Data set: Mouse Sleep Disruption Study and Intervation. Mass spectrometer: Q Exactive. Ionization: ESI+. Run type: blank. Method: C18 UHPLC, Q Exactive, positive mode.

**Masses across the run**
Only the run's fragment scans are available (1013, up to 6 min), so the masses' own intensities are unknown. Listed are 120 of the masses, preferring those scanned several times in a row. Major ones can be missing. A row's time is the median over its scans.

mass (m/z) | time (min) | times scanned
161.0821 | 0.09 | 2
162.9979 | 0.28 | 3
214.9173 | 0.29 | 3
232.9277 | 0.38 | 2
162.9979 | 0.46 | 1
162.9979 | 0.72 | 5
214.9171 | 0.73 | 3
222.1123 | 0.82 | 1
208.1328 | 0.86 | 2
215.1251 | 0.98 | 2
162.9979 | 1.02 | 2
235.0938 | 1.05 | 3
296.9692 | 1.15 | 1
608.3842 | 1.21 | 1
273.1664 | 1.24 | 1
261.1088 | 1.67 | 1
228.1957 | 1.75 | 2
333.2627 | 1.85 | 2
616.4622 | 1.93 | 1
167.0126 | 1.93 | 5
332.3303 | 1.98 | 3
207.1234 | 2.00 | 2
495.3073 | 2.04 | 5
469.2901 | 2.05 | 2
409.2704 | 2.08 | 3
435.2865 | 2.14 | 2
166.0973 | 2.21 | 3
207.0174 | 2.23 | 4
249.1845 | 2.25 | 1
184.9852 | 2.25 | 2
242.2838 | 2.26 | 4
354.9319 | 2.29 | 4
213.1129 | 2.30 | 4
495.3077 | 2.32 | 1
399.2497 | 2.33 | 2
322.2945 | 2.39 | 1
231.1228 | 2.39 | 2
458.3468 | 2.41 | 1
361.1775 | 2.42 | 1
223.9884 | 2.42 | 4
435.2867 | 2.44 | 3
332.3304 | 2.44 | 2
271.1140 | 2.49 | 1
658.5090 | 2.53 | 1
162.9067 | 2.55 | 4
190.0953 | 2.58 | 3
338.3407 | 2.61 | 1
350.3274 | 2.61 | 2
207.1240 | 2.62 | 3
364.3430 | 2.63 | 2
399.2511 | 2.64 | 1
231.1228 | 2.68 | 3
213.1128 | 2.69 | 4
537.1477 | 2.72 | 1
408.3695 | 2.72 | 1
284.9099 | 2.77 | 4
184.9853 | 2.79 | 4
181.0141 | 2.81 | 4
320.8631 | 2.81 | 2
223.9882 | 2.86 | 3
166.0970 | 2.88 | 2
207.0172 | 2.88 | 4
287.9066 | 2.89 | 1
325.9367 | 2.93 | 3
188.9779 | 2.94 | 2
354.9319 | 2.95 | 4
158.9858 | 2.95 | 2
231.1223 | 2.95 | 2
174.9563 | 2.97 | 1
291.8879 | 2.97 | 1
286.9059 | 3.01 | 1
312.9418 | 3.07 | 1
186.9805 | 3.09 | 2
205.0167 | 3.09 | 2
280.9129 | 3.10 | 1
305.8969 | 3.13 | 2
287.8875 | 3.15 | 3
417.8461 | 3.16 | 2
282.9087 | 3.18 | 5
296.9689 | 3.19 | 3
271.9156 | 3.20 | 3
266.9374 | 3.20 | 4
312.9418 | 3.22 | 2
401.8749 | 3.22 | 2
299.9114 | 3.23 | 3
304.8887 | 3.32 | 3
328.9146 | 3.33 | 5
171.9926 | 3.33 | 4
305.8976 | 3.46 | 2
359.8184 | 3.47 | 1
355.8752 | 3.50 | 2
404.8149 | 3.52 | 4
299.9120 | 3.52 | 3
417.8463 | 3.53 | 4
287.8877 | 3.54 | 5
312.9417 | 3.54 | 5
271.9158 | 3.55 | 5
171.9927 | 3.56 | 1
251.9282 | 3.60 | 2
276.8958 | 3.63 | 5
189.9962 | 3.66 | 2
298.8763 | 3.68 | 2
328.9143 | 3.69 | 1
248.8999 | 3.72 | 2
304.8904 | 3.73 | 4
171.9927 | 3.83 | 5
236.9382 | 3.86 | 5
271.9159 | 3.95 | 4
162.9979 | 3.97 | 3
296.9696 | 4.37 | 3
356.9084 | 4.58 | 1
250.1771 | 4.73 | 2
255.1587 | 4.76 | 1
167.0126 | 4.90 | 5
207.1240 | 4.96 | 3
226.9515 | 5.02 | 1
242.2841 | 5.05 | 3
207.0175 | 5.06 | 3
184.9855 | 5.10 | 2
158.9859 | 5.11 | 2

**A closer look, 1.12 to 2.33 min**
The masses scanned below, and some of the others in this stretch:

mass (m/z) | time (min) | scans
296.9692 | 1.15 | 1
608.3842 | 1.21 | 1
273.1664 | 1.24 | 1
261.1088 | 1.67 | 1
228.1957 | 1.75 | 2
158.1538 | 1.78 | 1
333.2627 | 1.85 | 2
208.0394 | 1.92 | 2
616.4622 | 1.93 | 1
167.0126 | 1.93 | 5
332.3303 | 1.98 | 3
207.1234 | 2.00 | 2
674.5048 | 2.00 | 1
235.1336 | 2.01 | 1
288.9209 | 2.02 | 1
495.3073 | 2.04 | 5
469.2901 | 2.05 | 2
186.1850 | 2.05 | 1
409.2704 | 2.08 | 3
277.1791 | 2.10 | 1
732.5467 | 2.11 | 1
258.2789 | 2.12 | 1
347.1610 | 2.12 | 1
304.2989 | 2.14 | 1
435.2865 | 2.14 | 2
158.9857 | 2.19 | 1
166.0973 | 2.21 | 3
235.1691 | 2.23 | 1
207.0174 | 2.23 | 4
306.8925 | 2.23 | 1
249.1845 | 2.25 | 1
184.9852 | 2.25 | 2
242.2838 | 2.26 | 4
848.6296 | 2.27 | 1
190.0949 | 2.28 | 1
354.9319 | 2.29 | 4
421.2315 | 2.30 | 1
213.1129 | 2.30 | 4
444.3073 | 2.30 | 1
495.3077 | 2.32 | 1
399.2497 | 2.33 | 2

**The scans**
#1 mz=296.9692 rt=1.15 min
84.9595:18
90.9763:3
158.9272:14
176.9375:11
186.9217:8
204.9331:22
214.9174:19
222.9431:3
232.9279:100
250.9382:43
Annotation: Likely inorganic or metal-containing ion.

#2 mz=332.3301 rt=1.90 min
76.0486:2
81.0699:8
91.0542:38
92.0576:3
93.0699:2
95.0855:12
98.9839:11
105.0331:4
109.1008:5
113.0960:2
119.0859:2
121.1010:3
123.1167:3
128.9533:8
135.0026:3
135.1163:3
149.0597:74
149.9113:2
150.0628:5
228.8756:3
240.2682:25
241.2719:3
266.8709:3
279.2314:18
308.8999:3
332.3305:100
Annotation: Ion formula C23H42N+; adduct and structure open.

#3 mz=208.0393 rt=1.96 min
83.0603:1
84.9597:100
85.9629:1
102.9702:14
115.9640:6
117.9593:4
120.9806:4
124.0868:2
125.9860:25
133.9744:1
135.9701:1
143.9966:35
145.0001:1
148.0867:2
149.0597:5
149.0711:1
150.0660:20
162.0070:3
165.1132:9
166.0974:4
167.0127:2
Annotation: Probably not a sample metabolite as such: calcium adduct ion, CaC7H10N3O2+.

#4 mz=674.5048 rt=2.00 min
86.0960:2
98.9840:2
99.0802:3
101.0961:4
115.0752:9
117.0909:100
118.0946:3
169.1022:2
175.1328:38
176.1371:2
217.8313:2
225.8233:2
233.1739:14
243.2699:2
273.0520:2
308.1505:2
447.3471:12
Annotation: Likely PPG (11), CC(O)COC(C)COC(C)COC(C)COC(C)COC(C)COC(C)COC(C)COC(C)COC(C)COC(C)CO or a close isomer (C33H68O12, [M+NH4]+). Class: Organooxygen compounds.
Peak formulas, by exact mass: m/z 233.1739 C12H25O4+; m/z 175.1328 C9H19O3+; m/z 117.0909 C6H13O2+; m/z 115.0752 C6H11O2+
Ranked candidates for C33H68O12 [M+NH4]+: PPG (11), CC(O)COC(C)COC(C)COC(C)COC(C)COC(C)COC(C)COC(C)COC(C)COC(C)COC(C)CO, p=0.41; none of these, p=0.59

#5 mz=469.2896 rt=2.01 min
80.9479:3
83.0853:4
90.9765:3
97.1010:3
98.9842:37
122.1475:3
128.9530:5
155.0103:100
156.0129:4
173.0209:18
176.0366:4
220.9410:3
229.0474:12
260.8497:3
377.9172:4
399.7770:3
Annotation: Tentatively the lipid LPG O-16:1 (C22H45O8P, [M+H]+).
Peak formulas, by exact mass: m/z 229.0474 C6H14O7P+; m/z 173.0209 C3H10O6P+; m/z 155.0103 C3H8O5P+; m/z 98.9842 H4O4P+; m/z 83.0853 C6H11+

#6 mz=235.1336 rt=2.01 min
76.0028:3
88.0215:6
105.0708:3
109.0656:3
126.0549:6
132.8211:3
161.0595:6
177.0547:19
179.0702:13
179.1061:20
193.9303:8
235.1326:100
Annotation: Ion formula probably C14H19O3+.
Peak formulas, by exact mass: m/z 235.1326 C14H19O3+ (precursor); m/z 179.1061 C11H15O2+; m/z 179.0702 C10H11O3+; m/z 177.0547 C10H9O3+; m/z 161.0595 C10H9O2+; m/z 109.0656 C7H9O+; m/z 105.0708 C8H9+
Ranked candidates for C14H18O3 [M+H]+: CCC(=O)c1cc2c(cc1O)OC(C)(C)CC2, p=0.14; none of these, p=0.86

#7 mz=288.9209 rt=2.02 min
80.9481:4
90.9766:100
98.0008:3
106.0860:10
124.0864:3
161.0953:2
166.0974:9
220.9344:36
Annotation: Likely inorganic or metal-containing ion. A better scan would help confirm this.

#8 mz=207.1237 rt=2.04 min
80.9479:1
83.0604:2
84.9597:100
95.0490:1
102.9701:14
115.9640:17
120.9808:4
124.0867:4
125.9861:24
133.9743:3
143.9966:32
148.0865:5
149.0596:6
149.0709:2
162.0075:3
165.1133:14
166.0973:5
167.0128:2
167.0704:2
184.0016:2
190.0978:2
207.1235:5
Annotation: Ion formula C10H15N4O+; adduct and structure open. A better scan would help confirm this. Some main peaks are unassigned, so the spectrum may be mixed.

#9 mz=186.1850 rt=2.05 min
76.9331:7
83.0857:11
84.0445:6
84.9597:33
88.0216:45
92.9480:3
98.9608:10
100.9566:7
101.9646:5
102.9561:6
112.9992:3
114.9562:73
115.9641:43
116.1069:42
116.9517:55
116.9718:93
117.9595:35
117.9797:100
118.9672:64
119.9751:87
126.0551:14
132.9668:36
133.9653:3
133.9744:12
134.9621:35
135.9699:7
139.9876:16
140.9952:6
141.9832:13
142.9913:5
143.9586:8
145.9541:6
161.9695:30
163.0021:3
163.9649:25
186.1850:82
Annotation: Likely formula C11H23NO ([M+H]+, ion C11H24NO+). Some main peaks are unassigned, so the spectrum may be mixed.

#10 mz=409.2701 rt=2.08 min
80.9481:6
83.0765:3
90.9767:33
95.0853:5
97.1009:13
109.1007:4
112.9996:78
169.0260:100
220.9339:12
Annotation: Likely formula C20H41O6P ([M+H]+, ion C20H42O6P+). A better scan would help confirm this.
Peak formulas, by exact mass: m/z 169.0260 C4H10O5P+; m/z 112.9996 CH6O4P+; m/z 97.1009 C7H13+; m/z 95.0853 C7H11+
Ranked candidates for C20H41O6P [M+H]+: CCCCCCCCCCCCCCCC1OCC(COP(=O)(O)OC)O1 (in silico), p=0.15; none of these, p=0.85

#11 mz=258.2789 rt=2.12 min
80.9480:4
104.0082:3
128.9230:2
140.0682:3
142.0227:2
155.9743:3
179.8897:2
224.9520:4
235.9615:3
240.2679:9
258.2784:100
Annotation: Ion formula probably C16H36NO+.

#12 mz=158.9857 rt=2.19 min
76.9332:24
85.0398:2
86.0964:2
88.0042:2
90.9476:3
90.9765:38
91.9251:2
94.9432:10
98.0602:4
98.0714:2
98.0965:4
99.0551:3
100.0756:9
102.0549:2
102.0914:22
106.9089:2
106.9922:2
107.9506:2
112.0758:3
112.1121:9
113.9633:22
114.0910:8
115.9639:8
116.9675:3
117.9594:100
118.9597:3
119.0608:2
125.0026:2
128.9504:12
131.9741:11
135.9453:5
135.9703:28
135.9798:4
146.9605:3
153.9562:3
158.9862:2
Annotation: Likely inorganic or metal-containing ion.

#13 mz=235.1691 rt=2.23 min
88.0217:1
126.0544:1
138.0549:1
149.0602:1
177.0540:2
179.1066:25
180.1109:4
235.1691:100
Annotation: [M+H]+ of C15H22O2, probably 3,5-Ditert-butyl-4-hydroxybenzaldehyde, CC(C)(C)c1cc(C=O)cc(C(C)(C)C)c1O.
Peak formulas, by exact mass: m/z 235.1691 C15H23O2+ (precursor); m/z 179.1066 C11H15O2+ (*c1cc(C=O)cc(C(C)(C)C)c1O)
Ranked candidates for C15H22O2 [M+H]+: 3,5-Ditert-butyl-4-hydroxybenzaldehyde, CC(C)(C)c1cc(C=O)cc(C(C)(C)C)c1O, p=0.80; 3,5-Di-tert-butylsalicylaldehyde, CC(C)(C)c1cc(C=O)c(O)c(C(C)(C)C)c1, p=0.04; none of these, p=0.16

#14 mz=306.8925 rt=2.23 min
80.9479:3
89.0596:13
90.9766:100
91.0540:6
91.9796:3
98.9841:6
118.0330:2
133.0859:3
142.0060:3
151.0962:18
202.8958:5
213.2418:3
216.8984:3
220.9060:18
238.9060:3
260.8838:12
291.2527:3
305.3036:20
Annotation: Unassigned.

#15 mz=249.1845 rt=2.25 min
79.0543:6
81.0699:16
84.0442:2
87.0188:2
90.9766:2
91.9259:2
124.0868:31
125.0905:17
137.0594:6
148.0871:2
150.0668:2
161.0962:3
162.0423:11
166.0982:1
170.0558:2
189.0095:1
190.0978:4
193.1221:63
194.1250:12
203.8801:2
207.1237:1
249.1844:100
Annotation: [M+H]+ of C16H24O2; best candidate, uncertain: 3',5'-Bis(tert-butyl)-4'-hydroxyacetophenone, CC(=O)c1cc(C(C)(C)C)c(O)c(C(C)(C)C)c1.
Peak formulas, by exact mass: m/z 249.1844 C16H25O2+ (precursor); m/z 193.1221 C12H17O2+; m/z 161.0962 C11H13O+; m/z 137.0594 C8H9O2+; m/z 81.0699 C6H9+; m/z 79.0543 C6H7+
Ranked candidates for C16H24O2 [M+H]+: 3',5'-Bis(tert-butyl)-4'-hydroxyacetophenone, CC(=O)c1cc(C(C)(C)C)c(O)c(C(C)(C)C)c1, p=0.68; methyl 3,5-ditert-butylbenzoate, COC(=O)c1cc(C(C)(C)C)cc(C(C)(C)C)c1, p=0.06; 3,5-ditert-butyl-2-methoxybenzaldehyde, COc1c(C=O)cc(C(C)(C)C)cc1C(C)(C)C, p=0.04; none of these, p=0.22

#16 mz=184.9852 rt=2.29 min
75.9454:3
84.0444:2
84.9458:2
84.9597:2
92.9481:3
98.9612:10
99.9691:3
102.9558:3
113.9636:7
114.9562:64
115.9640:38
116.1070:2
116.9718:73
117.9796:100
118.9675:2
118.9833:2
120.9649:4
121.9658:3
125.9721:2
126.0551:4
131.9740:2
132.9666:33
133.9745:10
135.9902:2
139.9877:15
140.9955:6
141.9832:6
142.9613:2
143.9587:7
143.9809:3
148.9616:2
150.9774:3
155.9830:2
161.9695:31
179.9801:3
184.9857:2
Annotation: Likely inorganic or metal-containing ion.

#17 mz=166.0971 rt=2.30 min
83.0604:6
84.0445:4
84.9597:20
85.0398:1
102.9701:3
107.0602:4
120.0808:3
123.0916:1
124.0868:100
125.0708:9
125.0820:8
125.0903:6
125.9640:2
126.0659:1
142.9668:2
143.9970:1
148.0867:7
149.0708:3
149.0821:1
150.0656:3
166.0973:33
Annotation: Likely formula C8H11N3O ([M+H]+, ion C8H12N3O+).
Peak formulas, by exact mass: m/z 166.0973 C8H12N3O+ (precursor); m/z 148.0867 C8H10N3+; m/z 125.0708 C6H9N2O+; m/z 124.0868 C6H10N3+; m/z 83.0604 C4H7N2+
Ranked candidates for C8H11N3O [M+H]+: N-(2,5-dimethylpyrimidin-4-yl)acetamide, CC(=O)Nc1nc(C)ncc1C (in silico), p=0.09; CC(=O)Nc1cnc(C)nc1C (in silico), p=0.04; CC(=O)Nc1nc(C)cnc1C (in silico), p=0.04; none of these, p=0.83

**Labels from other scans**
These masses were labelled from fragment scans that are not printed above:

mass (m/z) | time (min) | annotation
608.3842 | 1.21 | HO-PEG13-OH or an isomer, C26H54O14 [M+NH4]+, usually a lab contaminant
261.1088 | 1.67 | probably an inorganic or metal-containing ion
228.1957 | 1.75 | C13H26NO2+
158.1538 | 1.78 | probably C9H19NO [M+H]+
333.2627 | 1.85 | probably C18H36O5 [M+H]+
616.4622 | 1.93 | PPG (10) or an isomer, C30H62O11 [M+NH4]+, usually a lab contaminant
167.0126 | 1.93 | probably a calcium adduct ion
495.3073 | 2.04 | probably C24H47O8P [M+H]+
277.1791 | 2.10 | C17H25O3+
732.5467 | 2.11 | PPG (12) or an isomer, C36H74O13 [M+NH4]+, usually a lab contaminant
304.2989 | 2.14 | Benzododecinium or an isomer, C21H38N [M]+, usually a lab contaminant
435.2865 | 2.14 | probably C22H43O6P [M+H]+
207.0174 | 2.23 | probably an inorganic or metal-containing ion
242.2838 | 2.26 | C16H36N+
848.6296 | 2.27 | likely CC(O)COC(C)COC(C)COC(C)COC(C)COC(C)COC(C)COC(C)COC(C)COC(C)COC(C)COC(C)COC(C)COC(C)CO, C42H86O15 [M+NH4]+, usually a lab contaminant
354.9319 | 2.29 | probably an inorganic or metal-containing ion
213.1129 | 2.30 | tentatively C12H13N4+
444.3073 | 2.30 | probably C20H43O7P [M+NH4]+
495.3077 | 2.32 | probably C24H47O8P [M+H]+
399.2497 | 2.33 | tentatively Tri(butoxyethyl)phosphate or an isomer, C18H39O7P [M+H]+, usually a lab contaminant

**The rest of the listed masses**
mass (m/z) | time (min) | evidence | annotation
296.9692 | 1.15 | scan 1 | probably an inorganic or metal-containing ion
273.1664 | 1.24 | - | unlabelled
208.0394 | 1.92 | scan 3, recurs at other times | probably a calcium adduct ion (perhaps background, or a peak's tail)
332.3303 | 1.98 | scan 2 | probably C23H42N+
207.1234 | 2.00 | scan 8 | probably C10H15N4O+ (the spectrum may be mixed)
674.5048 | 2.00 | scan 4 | likely PPG (11) or an isomer, C33H68O12 [M+NH4]+, usually a lab contaminant
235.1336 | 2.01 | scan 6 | tentatively C14H19O3+
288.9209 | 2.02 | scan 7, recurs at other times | probably an inorganic or metal-containing ion (perhaps background, or a peak's tail)
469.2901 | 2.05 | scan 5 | tentatively LPG O-16:1, C22H45O8P [M+H]+
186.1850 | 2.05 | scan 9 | probably C11H23NO [M+H]+ (the spectrum may be mixed)
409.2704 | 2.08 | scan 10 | probably C20H41O6P [M+H]+
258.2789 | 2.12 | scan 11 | tentatively C16H36NO+
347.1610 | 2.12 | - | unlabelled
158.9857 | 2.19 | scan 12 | probably an inorganic or metal-containing ion
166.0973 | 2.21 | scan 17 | probably C8H11N3O [M+H]+
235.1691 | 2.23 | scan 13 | likely 3,5-Ditert-butyl-4-hydroxybenzaldehyde, C15H22O2 [M+H]+, usually a lab contaminant
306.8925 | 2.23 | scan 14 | unlabelled
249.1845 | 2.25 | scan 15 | tentatively 3',5'-Bis(tert-butyl)-4'-hydroxyacetophenone, C16H24O2 [M+H]+, usually a lab contaminant
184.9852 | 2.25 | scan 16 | probably an inorganic or metal-containing ion
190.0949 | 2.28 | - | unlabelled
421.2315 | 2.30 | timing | probably [M+Na]+ of the molecule that gives 399.2497 (tentatively Tri(butoxyethyl)phosphate or an isomer), usually a lab contaminant

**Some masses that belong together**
- At 2.33 min, 2 masses probably come from one molecule, tentatively Tri(butoxyethyl)phosphate or an isomer (C18H39O7P), usually a lab contaminant: 399.2497 [M+H]+ and 421.2315 [M+Na]+.